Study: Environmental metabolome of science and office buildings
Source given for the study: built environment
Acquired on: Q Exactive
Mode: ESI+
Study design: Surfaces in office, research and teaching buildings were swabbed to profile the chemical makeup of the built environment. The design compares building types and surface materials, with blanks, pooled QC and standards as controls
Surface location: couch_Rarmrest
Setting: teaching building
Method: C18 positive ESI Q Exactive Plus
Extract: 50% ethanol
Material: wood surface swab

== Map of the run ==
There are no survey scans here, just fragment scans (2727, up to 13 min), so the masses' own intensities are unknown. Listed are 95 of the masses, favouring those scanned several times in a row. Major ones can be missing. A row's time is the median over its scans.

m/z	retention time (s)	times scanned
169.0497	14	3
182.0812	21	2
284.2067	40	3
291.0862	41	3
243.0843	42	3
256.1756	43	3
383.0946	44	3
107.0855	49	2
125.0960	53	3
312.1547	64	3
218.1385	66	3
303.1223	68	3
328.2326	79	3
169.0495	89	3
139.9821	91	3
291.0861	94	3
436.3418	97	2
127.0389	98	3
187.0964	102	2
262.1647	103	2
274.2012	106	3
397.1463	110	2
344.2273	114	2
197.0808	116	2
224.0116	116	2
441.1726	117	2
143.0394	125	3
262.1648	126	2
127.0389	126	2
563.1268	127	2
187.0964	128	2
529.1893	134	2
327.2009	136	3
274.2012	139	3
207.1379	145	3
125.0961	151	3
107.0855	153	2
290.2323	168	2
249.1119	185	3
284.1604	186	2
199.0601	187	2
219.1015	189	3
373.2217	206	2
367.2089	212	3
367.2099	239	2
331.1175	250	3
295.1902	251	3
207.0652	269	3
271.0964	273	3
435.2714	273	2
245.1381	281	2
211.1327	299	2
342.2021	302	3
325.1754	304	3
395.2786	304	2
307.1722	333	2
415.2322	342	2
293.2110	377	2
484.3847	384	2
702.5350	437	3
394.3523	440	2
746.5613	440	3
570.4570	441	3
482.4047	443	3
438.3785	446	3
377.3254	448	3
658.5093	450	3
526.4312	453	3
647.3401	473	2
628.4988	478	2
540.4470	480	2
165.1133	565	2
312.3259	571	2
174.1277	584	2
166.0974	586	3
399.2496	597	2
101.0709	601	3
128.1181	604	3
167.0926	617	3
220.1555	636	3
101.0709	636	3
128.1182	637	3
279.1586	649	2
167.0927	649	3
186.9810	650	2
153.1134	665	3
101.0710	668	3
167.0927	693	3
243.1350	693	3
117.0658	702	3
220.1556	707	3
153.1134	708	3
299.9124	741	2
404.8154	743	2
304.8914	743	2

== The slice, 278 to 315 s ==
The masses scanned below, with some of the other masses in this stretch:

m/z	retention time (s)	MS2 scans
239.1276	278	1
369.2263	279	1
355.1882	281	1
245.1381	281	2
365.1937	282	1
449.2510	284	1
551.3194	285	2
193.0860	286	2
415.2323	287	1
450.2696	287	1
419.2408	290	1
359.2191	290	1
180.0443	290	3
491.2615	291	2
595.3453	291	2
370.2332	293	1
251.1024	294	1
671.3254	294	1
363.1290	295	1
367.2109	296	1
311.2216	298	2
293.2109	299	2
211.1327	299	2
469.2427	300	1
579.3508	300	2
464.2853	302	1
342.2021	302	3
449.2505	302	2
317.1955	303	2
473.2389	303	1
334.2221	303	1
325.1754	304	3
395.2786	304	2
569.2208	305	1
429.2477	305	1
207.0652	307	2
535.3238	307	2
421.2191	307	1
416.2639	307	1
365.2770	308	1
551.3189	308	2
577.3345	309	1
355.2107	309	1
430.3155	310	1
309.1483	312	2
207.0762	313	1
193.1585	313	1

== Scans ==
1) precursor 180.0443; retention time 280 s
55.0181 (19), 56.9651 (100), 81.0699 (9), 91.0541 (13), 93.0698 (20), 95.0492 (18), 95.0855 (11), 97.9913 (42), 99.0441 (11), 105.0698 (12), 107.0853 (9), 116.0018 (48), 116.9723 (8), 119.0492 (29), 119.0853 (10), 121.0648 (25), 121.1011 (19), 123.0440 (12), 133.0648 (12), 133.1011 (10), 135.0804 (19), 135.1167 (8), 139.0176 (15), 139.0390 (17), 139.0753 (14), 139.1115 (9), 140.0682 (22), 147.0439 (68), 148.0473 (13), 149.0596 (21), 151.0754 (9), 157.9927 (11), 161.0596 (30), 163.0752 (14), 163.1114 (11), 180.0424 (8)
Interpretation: Probably not a sample metabolite as such: calcium adduct ion, CaC6H10N3O+. This scan alone may not settle the call.

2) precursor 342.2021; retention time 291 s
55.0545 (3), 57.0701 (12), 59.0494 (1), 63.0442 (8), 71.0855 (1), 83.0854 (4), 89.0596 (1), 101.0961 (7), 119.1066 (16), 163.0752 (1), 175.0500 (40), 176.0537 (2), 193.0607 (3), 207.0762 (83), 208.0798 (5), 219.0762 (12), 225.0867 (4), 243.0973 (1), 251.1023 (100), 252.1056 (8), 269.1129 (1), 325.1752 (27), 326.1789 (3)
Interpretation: Ion formula probably C16H28N3O5+. Much of the strong signal is not assigned to this ion.

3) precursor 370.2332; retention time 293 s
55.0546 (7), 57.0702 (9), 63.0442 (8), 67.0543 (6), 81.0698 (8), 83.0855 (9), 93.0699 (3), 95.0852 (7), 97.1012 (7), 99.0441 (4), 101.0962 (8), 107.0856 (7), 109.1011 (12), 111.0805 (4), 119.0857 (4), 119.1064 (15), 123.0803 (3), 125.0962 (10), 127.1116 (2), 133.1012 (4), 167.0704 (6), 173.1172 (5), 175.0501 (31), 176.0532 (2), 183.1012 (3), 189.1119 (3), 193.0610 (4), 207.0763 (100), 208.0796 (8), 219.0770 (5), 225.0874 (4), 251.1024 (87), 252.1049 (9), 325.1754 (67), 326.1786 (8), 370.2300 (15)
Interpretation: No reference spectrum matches. No formula scored well. Precursor loses C2H7N to 325.1754. Small ions: 167.0704 C9H11O3+, 125.0962 C8H13O+, 119.1064 C6H15O2+, 109.1011 C8H13+, 107.0856 C8H11+, 101.0962 C6H13O+, 97.1012 C7H13+, 95.0852 C7H11+, 83.0855 C6H11+, 81.0698 C6H9+, 67.0543 C5H7+, 63.0442 C2H7O2+, 57.0702 C4H9+, 55.0546 C4H7+.

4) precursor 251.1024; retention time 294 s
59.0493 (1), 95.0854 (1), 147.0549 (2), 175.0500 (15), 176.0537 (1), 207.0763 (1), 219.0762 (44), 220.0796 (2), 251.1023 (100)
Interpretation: Composition C12H15N2O4+; not identified further.
Peak formulas, by exact mass: m/z 175.0500 C9H7N2O2+ (C3H8O2 lost); m/z 219.0762 C11H11N2O3+ (CH4O lost); m/z 251.1023 C12H15N2O4+ precursor

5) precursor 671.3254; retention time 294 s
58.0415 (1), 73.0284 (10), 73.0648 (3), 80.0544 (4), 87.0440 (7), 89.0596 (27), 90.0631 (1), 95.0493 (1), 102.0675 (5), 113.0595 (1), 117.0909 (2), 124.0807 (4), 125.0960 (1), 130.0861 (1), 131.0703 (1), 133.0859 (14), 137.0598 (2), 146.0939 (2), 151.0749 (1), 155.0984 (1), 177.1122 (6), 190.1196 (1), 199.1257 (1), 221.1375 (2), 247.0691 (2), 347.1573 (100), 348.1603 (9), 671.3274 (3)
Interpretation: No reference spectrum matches. No formula scored well. Small ions: 133.0859 C6H13O3+, 89.0596 C4H9O2+, 87.0440 C4H7O2+, 73.0284 C3H5O2+. Possible markers: 89.0596 (polyethylene glycol unit).

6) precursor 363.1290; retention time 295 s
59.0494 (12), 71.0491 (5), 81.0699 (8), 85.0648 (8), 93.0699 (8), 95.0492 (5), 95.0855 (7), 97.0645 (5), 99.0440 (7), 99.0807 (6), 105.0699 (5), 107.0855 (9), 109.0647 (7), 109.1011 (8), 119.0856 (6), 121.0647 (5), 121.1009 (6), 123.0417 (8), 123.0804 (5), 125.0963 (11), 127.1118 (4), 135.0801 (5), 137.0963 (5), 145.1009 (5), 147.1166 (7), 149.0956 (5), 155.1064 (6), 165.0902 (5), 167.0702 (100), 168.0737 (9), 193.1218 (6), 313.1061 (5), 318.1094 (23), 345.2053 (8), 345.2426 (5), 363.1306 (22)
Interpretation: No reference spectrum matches. Ranked ion formulas (unconfirmed): C15H23O10+, score 0.36. Small ions: 167.0702 C9H11O3+, 155.1064 C9H15O2+, 149.0956 C10H13O+, 147.1166 C11H15+, 125.0963 C8H13O+, 123.0804 C8H11O+, 121.1009 C9H13+, 119.0856 C9H11+, 109.1011 C8H13+, 109.0647 C7H9O+, 107.0855 C8H11+, 105.0699 C8H9+, 99.0807 C6H11O+, 99.0440 C5H7O2+, 95.0855 C7H11+, 95.0492 C6H7O+, 93.0699 C7H9+, 85.0648 C5H9O+, 81.0699 C6H9+, 59.0494 C3H7O+.

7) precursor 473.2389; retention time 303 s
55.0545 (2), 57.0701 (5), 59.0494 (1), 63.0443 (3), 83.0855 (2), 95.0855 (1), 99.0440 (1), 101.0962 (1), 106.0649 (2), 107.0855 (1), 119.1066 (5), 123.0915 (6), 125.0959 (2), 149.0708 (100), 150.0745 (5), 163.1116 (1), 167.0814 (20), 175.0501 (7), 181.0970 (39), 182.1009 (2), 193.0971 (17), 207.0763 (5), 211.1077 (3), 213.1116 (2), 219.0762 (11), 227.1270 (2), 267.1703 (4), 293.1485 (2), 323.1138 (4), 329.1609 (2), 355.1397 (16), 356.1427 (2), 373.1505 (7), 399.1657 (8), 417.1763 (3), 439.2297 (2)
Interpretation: Likely formula C24H32N4O6 ([M+H]+, ion C24H33N4O6+). Class: Benzene and substituted derivatives.
Peak formulas, by exact mass: m/z 57.0701 C4H9+; m/z 119.1066 C6H15O2+; m/z 123.0915 C7H11N2+; m/z 149.0708 C8H9N2O+; m/z 167.0814 C8H11N2O2+; m/z 175.0501 C9H7N2O2+; m/z 181.0970 C9H13N2O2+; m/z 193.0971 C10H13N2O2+; m/z 207.0763 C10H11N2O3+; m/z 219.0762 C11H11N2O3+; m/z 267.1703 C14H23N2O3+; m/z 355.1397 C18H19N4O4+; m/z 373.1505 C18H21N4O5+; m/z 399.1657 C20H23N4O5+ (C4H10O lost)

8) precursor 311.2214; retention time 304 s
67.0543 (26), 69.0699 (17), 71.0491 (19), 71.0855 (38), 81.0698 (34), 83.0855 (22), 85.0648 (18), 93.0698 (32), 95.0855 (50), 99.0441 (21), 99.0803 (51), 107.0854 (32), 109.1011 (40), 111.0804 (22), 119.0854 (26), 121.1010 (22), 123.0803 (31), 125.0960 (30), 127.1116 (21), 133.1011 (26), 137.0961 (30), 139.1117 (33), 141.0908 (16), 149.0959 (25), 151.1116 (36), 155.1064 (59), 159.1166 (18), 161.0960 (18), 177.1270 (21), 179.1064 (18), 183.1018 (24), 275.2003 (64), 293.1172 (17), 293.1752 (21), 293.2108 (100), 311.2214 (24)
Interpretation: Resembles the [M+H-H2O]+ spectrum of 8-hydroxy-8-(3-octyloxiran-2-yl)octanoic acid (CCCCCCCCC1OC1C(O)CCCCCCC(=O)O, m/z 297.2424); the precursor differs by +O -H2. 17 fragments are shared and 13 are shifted. Ion formula C18H31O4+. The scaffold is a hypothesis.
Peak formulas, by exact mass: m/z 67.0543 C5H7+; m/z 69.0699 C5H9+; m/z 71.0491 C4H7O+; m/z 71.0855 C5H11+; m/z 81.0698 C6H9+; m/z 83.0855 C6H11+; m/z 85.0648 C5H9O+; m/z 93.0698 C7H9+; m/z 95.0855 C7H11+; m/z 99.0441 C5H7O2+; m/z 99.0803 C6H11O+; m/z 107.0854 C8H11+; m/z 109.1011 C8H13+; m/z 111.0804 C7H11O+; m/z 119.0854 C9H11+; m/z 121.1010 C9H13+; m/z 123.0803 C8H11O+; m/z 125.0960 C8H13O+; m/z 137.0961 C9H13O+; m/z 149.0959 C10H13O+; m/z 151.1116 C10H15O+; m/z 155.1064 C9H15O2+; m/z 159.1166 C12H15+; m/z 161.0960 C11H13O+; m/z 275.2003 C18H27O2+ (2 H2O lost); m/z 293.2108 C18H29O3+ (H2O lost); m/z 311.2214 C18H31O4+ precursor

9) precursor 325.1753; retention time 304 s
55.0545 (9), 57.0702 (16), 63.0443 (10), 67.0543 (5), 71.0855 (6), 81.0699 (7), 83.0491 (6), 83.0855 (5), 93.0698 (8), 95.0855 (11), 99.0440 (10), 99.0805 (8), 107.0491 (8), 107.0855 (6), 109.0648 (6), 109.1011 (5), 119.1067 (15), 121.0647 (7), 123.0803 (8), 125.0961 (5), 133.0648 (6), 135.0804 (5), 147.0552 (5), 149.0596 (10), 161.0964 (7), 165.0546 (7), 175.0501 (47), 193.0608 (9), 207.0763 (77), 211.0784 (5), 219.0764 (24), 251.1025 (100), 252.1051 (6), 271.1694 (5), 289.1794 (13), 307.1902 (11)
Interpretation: Ion formula probably C16H25N2O5+. The call may need more than this one scan.
Peak formulas, by exact mass: m/z 55.0545 C4H7+; m/z 57.0702 C4H9+; m/z 63.0443 C2H7O2+; m/z 67.0543 C5H7+; m/z 71.0855 C5H11+; m/z 81.0699 C6H9+; m/z 83.0491 C5H7O+; m/z 83.0855 C6H11+; m/z 93.0698 C7H9+; m/z 95.0855 C7H11+; m/z 99.0440 C5H7O2+; m/z 99.0805 C6H11O+; m/z 107.0491 C7H7O+; m/z 107.0855 C8H11+; m/z 109.0648 C7H9O+; m/z 109.1011 C8H13+; m/z 119.1067 C6H15O2+; m/z 121.0647 C8H9O+; m/z 123.0803 C8H11O+; m/z 125.0961 C8H13O+; m/z 133.0648 C9H9O+; m/z 135.0804 C9H11O+; m/z 147.0552 C8H7N2O+; m/z 149.0596 C9H9O2+; m/z 161.0964 C11H13O+; m/z 165.0546 C9H9O3+; m/z 175.0501 C9H7N2O2+; m/z 193.0608 C9H9N2O3+; m/z 207.0763 C10H11N2O3+; m/z 251.1025 C12H15N2O4+ (C4H10O lost)

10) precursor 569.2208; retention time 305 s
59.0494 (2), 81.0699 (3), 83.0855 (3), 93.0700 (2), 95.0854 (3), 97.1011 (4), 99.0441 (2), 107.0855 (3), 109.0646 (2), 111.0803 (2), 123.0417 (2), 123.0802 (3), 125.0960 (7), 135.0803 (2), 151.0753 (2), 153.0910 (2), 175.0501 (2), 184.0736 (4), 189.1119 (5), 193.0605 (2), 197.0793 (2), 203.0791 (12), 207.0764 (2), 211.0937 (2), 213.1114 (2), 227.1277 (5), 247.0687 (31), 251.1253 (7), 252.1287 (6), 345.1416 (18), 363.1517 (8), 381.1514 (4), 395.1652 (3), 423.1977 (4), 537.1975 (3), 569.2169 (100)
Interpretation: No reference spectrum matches. No formula scored well. Small ions: 153.0910 C9H13O2+, 151.0753 C9H11O2+, 135.0803 C9H11O+, 125.0960 C8H13O+, 123.0802 C8H11O+, 111.0803 C7H11O+, 109.0646 C7H9O+, 107.0855 C8H11+, 99.0441 C5H7O2+, 97.1011 C7H13+, 95.0854 C7H11+, 93.0700 C7H9+, 83.0855 C6H11+, 81.0699 C6H9+, 59.0494 C3H7O+.

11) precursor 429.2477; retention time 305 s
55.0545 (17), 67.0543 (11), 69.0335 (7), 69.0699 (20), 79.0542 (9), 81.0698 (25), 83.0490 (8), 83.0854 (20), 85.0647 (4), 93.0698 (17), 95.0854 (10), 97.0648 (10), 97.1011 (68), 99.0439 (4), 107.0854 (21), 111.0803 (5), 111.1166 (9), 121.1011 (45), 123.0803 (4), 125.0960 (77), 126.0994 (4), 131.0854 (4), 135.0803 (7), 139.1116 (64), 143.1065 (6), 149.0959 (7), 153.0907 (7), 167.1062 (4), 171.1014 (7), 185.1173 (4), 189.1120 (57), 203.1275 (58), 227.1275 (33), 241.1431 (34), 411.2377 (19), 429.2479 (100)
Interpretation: Composition C22H37O8+; not identified further.
Peak formulas, by exact mass: m/z 55.0545 C4H7+; m/z 67.0543 C5H7+; m/z 69.0335 C4H5O+; m/z 69.0699 C5H9+; m/z 79.0542 C6H7+; m/z 81.0698 C6H9+; m/z 83.0490 C5H7O+; m/z 83.0854 C6H11+; m/z 85.0647 C5H9O+; m/z 93.0698 C7H9+; m/z 95.0854 C7H11+; m/z 97.0648 C6H9O+; m/z 97.1011 C7H13+; m/z 99.0439 C5H7O2+; m/z 107.0854 C8H11+; m/z 111.0803 C7H11O+; m/z 111.1166 C8H15+; m/z 121.1011 C9H13+; m/z 123.0803 C8H11O+; m/z 125.0960 C8H13O+; m/z 131.0854 C10H11+; m/z 135.0803 C9H11O+; m/z 139.1116 C9H15O+; m/z 143.1065 C8H15O2+; m/z 149.0959 C10H13O+; m/z 153.0907 C9H13O2+; m/z 167.1062 C10H15O2+; m/z 171.1014 C9H15O3+; m/z 185.1173 C10H17O3+; m/z 189.1120 C9H17O4+; m/z 203.1275 C10H19O4+; m/z 227.1275 C12H19O4+; m/z 241.1431 C13H21O4+; m/z 411.2377 C22H35O7+ (H2O lost); m/z 429.2479 C22H37O8+ precursor

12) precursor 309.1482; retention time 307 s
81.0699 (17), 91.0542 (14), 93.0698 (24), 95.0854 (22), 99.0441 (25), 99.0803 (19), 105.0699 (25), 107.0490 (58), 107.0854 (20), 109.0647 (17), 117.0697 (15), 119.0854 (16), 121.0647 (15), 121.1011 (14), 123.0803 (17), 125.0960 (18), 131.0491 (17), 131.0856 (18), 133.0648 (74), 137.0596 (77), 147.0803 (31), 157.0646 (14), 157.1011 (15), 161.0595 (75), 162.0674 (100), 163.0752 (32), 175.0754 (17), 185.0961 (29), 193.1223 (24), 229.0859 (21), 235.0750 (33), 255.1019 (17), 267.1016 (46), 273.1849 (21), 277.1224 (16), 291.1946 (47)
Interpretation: Composition C20H21O3+; not identified further.
Peak formulas, by exact mass: m/z 81.0699 C6H9+; m/z 91.0542 C7H7+; m/z 93.0698 C7H9+; m/z 95.0854 C7H11+; m/z 99.0441 C5H7O2+; m/z 99.0803 C6H11O+; m/z 105.0699 C8H9+; m/z 107.0490 C7H7O+; m/z 107.0854 C8H11+; m/z 109.0647 C7H9O+; m/z 117.0697 C9H9+; m/z 119.0854 C9H11+; m/z 121.0647 C8H9O+; m/z 121.1011 C9H13+; m/z 123.0803 C8H11O+; m/z 125.0960 C8H13O+; m/z 131.0491 C9H7O+; m/z 131.0856 C10H11+; m/z 133.0648 C9H9O+; m/z 137.0596 C8H9O2+; m/z 147.0803 C10H11O+; m/z 157.0646 C11H9O+; m/z 157.1011 C12H13+; m/z 161.0595 C10H9O2+; m/z 162.0674 C10H10O2+•; m/z 163.0752 C10H11O2+; m/z 175.0754 C11H11O2+; m/z 185.0961 C13H13O+; m/z 193.1223 C12H17O2+; m/z 229.0859 C14H13O3+ (C6H8 lost); m/z 235.0750 C16H11O2+ (C4H10O lost); m/z 255.1019 C16H15O3+ (C4H6 lost); m/z 267.1016 C17H15O3+ (C3H6 lost); m/z 277.1224 C19H17O2+ (CH4O lost)

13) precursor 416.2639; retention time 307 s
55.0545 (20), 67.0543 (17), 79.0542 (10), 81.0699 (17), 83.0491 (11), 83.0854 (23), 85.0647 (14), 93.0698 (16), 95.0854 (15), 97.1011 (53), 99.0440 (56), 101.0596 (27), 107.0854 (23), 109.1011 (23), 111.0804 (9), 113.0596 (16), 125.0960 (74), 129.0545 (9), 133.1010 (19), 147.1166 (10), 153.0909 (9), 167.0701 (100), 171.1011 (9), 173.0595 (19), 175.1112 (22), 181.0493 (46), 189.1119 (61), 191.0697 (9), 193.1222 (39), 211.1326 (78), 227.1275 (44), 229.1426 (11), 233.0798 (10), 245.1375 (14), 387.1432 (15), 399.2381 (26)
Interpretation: Likely formula C21H34O7 ([M+NH4]+, ion C21H38NO7+).
Peak formulas, by exact mass: m/z 55.0545 C4H7+; m/z 67.0543 C5H7+; m/z 79.0542 C6H7+; m/z 81.0699 C6H9+; m/z 83.0491 C5H7O+; m/z 83.0854 C6H11+; m/z 85.0647 C5H9O+; m/z 93.0698 C7H9+; m/z 95.0854 C7H11+; m/z 97.1011 C7H13+; m/z 99.0440 C5H7O2+; m/z 101.0596 C5H9O2+; m/z 107.0854 C8H11+; m/z 109.1011 C8H13+; m/z 111.0804 C7H11O+; m/z 113.0596 C6H9O2+; m/z 125.0960 C8H13O+; m/z 129.0545 C6H9O3+; m/z 133.1010 C10H13+; m/z 147.1166 C11H15+; m/z 153.0909 C9H13O2+; m/z 167.0701 C9H11O3+; m/z 171.1011 C9H15O3+; m/z 173.0595 C11H9O2+; m/z 175.1112 C12H15O+; m/z 181.0493 C9H9O4+; m/z 189.1119 C9H17O4+; m/z 191.0697 C11H11O3+; m/z 193.1222 C12H17O2+; m/z 211.1326 C12H19O3+; m/z 227.1275 C12H19O4+; m/z 229.1426 C12H21O4+; m/z 245.1375 C12H21O5+; m/z 399.2381 C21H35O7+ (NH3 lost)

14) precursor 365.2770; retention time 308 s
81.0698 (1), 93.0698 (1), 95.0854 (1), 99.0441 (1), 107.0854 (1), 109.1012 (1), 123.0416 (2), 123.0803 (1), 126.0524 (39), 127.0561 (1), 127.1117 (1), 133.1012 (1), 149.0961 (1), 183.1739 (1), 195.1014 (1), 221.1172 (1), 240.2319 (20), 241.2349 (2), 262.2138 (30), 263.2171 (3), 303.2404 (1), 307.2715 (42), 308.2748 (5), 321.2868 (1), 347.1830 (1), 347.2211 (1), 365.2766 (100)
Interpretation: [M+Na]+ of C19H38N2O3: Lauramidopropyl betaine, CCCCCCCCCCCC(=O)NCCC[N+](C)(C)CC(=O)[O-], or an isomer much like it. Class: Carboxylic acids and derivatives.
Peak formulas, by exact mass: m/z 123.0416 C5H8NaO2+; m/z 126.0524 C4H9NNaO2+; m/z 240.2319 C15H30NO+; m/z 262.2138 C15H29NNaO+; m/z 307.2715 C17H36N2NaO+ (C2H2O2 lost); m/z 365.2766 C19H38N2NaO3+ precursor

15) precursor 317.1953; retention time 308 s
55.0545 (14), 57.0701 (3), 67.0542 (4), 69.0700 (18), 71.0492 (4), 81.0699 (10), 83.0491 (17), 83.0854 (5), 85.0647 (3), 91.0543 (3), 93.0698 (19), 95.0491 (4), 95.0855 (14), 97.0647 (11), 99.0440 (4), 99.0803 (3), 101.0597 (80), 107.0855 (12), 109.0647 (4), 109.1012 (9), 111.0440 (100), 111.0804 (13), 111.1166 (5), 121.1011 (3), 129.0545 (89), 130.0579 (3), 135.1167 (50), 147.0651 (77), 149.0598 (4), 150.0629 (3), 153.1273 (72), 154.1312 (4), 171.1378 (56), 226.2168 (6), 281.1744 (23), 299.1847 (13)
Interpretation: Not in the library, but it fragments like 3-hydroxydecanoyl glutamic acid (CCCCCCCC(O)CC(=O)NC(CCC(=O)O)C(=O)O) offset by -0.9952 = +CH -N. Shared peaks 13, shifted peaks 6. So [M+H]+ of C16H28O6. The scaffold is a hypothesis.
Peak formulas, by exact mass: m/z 55.0545 C4H7+; m/z 57.0701 C4H9+; m/z 69.0700 C5H9+; m/z 71.0492 C4H7O+; m/z 81.0699 C6H9+; m/z 83.0491 C5H7O+; m/z 83.0854 C6H11+; m/z 93.0698 C7H9+; m/z 95.0855 C7H11+; m/z 97.0647 C6H9O+; m/z 101.0597 C5H9O2+; m/z 107.0855 C8H11+; m/z 109.1012 C8H13+; m/z 129.0545 C6H9O3+; m/z 135.1167 C10H15+; m/z 147.0651 C6H11O4+; m/z 153.1273 C10H17O+; m/z 281.1744 C16H25O4+ (2 H2O lost); m/z 299.1847 C16H27O5+ (H2O lost)

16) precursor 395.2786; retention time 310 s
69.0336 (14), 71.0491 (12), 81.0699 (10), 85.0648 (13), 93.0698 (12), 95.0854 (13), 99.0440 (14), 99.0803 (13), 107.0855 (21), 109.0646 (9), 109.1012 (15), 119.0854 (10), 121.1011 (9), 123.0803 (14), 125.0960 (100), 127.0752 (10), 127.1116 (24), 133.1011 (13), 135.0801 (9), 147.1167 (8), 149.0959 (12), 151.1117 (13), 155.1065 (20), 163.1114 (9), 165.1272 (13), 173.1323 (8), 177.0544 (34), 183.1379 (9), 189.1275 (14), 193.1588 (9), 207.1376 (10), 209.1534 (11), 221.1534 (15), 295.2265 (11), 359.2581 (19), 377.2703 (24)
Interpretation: Composition C23H39O5+; not identified further.
Peak formulas, by exact mass: m/z 69.0336 C4H5O+; m/z 71.0491 C4H7O+; m/z 81.0699 C6H9+; m/z 85.0648 C5H9O+; m/z 93.0698 C7H9+; m/z 95.0854 C7H11+; m/z 99.0440 C5H7O2+; m/z 99.0803 C6H11O+; m/z 107.0855 C8H11+; m/z 109.0646 C7H9O+; m/z 109.1012 C8H13+; m/z 119.0854 C9H11+; m/z 121.1011 C9H13+; m/z 123.0803 C8H11O+; m/z 125.0960 C8H13O+; m/z 127.0752 C7H11O2+; m/z 127.1116 C8H15O+; m/z 133.1011 C10H13+; m/z 135.0801 C9H11O+; m/z 147.1167 C11H15+; m/z 149.0959 C10H13O+; m/z 151.1117 C10H15O+; m/z 155.1065 C9H15O2+; m/z 163.1114 C11H15O+; m/z 165.1272 C11H17O+; m/z 173.1323 C13H17+; m/z 177.0544 C10H9O3+; m/z 183.1379 C11H19O2+; m/z 189.1275 C13H17O+; m/z 193.1588 C13H21O+; m/z 207.1376 C13H19O2+; m/z 209.1534 C13H21O2+; m/z 221.1534 C14H21O2+; m/z 295.2265 C18H31O3+; m/z 359.2581 C23H35O3+ (2 H2O lost)

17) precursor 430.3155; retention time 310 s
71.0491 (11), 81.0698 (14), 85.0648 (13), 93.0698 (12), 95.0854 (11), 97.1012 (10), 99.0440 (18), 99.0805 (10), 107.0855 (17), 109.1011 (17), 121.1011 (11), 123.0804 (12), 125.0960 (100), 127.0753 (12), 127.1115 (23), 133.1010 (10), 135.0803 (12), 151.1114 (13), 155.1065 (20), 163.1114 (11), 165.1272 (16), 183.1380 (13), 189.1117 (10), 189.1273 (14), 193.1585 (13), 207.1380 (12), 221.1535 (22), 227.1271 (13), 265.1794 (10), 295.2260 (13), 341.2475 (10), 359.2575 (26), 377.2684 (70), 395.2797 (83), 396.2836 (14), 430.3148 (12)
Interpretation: Likely formula C23H40O6 ([M+NH4]+, ion C23H44NO6+).
Peak formulas, by exact mass: m/z 71.0491 C4H7O+; m/z 81.0698 C6H9+; m/z 85.0648 C5H9O+; m/z 93.0698 C7H9+; m/z 95.0854 C7H11+; m/z 97.1012 C7H13+; m/z 99.0440 C5H7O2+; m/z 99.0805 C6H11O+; m/z 107.0855 C8H11+; m/z 109.1011 C8H13+; m/z 121.1011 C9H13+; m/z 123.0804 C8H11O+; m/z 125.0960 C8H13O+; m/z 127.0753 C7H11O2+; m/z 127.1115 C8H15O+; m/z 133.1010 C10H13+; m/z 135.0803 C9H11O+; m/z 151.1114 C10H15O+; m/z 155.1065 C9H15O2+; m/z 163.1114 C11H15O+; m/z 165.1272 C11H17O+; m/z 183.1380 C11H19O2+; m/z 189.1117 C9H17O4+; m/z 189.1273 C13H17O+; m/z 193.1585 C13H21O+; m/z 207.1380 C13H19O2+; m/z 221.1535 C14H21O2+; m/z 227.1271 C12H19O4+; m/z 295.2260 C18H31O3+; m/z 341.2475 C23H33O2+; m/z 359.2575 C23H35O3+; m/z 377.2684 C23H37O4+ (2 H2O + NH3 lost); m/z 395.2797 C23H39O5+ (H2O + NH3 lost); m/z 430.3148 C23H44NO6+ precursor

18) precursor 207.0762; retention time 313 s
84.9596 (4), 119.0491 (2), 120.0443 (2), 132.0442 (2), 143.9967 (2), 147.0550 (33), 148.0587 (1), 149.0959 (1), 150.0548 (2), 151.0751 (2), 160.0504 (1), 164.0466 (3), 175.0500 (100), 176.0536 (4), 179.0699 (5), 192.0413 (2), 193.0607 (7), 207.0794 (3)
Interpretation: Composition C10H11N2O3+; not identified further.
Peak formulas, by exact mass: m/z 147.0550 C8H7N2O+ (C2H4O2 lost); m/z 175.0500 C9H7N2O2+ (CH4O lost); m/z 193.0607 C9H9N2O3+ (CH2 lost)

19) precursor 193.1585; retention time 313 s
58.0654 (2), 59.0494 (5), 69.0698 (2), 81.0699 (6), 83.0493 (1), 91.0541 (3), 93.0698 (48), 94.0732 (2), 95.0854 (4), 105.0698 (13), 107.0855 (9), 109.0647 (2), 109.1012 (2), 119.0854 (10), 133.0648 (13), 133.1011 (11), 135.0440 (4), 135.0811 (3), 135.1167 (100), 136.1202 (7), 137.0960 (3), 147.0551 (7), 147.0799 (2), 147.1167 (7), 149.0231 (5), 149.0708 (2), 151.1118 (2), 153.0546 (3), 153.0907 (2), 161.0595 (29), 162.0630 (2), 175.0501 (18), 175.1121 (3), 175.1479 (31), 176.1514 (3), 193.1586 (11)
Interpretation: Composition C13H21O+; not identified further.
Peak formulas, by exact mass: m/z 59.0494 C3H7O+; m/z 81.0699 C6H9+; m/z 93.0698 C7H9+; m/z 95.0854 C7H11+ (C6H10O lost); m/z 105.0698 C8H9+ (C5H12O lost); m/z 107.0855 C8H11+ (C5H10O lost); m/z 119.0854 C9H11+ (C4H10O lost); m/z 133.1011 C10H13+ (C3H8O lost); m/z 135.1167 C10H15+ (C3H6O lost); m/z 147.1167 C11H15+ (C2H6O lost); m/z 175.1479 C13H19+ (H2O lost); m/z 193.1586 C13H21O+ precursor

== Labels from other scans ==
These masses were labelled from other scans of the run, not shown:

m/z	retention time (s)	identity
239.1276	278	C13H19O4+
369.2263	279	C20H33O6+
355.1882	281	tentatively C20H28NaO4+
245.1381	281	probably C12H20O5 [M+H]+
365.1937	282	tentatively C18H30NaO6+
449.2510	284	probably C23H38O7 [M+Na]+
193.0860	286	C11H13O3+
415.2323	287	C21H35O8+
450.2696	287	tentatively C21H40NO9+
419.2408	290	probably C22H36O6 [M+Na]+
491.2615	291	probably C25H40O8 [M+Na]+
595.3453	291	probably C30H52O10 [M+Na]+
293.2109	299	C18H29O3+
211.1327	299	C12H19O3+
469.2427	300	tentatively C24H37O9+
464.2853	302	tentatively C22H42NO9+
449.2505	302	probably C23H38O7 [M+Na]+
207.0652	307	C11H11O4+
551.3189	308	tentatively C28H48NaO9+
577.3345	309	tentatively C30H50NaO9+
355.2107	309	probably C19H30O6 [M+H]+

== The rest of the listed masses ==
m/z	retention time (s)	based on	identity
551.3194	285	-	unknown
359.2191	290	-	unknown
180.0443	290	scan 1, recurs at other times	probably a calcium adduct ion (perhaps background, or a peak's tail)
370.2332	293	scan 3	unknown
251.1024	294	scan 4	C12H15N2O4+
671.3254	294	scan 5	unknown
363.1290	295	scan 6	unknown
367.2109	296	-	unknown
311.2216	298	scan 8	C18H31O4+
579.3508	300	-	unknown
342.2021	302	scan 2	tentatively C16H28N3O5+ (the spectrum may be mixed)
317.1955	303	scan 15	probably C16H28O6 [M+H]+
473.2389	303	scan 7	probably C24H32N4O6 [M+H]+
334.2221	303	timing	probably [M+NH4]+ of the molecule that gives 317.1955 (C16H28O6)
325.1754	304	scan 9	tentatively C16H25N2O5+
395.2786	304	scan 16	C23H39O5+
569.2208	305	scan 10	unknown
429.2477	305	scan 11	C22H37O8+
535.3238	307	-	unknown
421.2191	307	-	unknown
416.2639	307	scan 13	probably C21H34O7 [M+NH4]+
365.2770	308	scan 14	Lauramidopropyl betaine or an isomer, C19H38N2O3 [M+Na]+, usually a lab contaminant
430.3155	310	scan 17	probably C23H40O6 [M+NH4]+
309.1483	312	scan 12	C20H21O3+
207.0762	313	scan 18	C10H11N2O3+
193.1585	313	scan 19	C13H21O+

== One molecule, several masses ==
- At 303 s, 2 masses probably come from one molecule, C16H28O6: 317.1955 [M+H]+ and 334.2221 [M+NH4]+.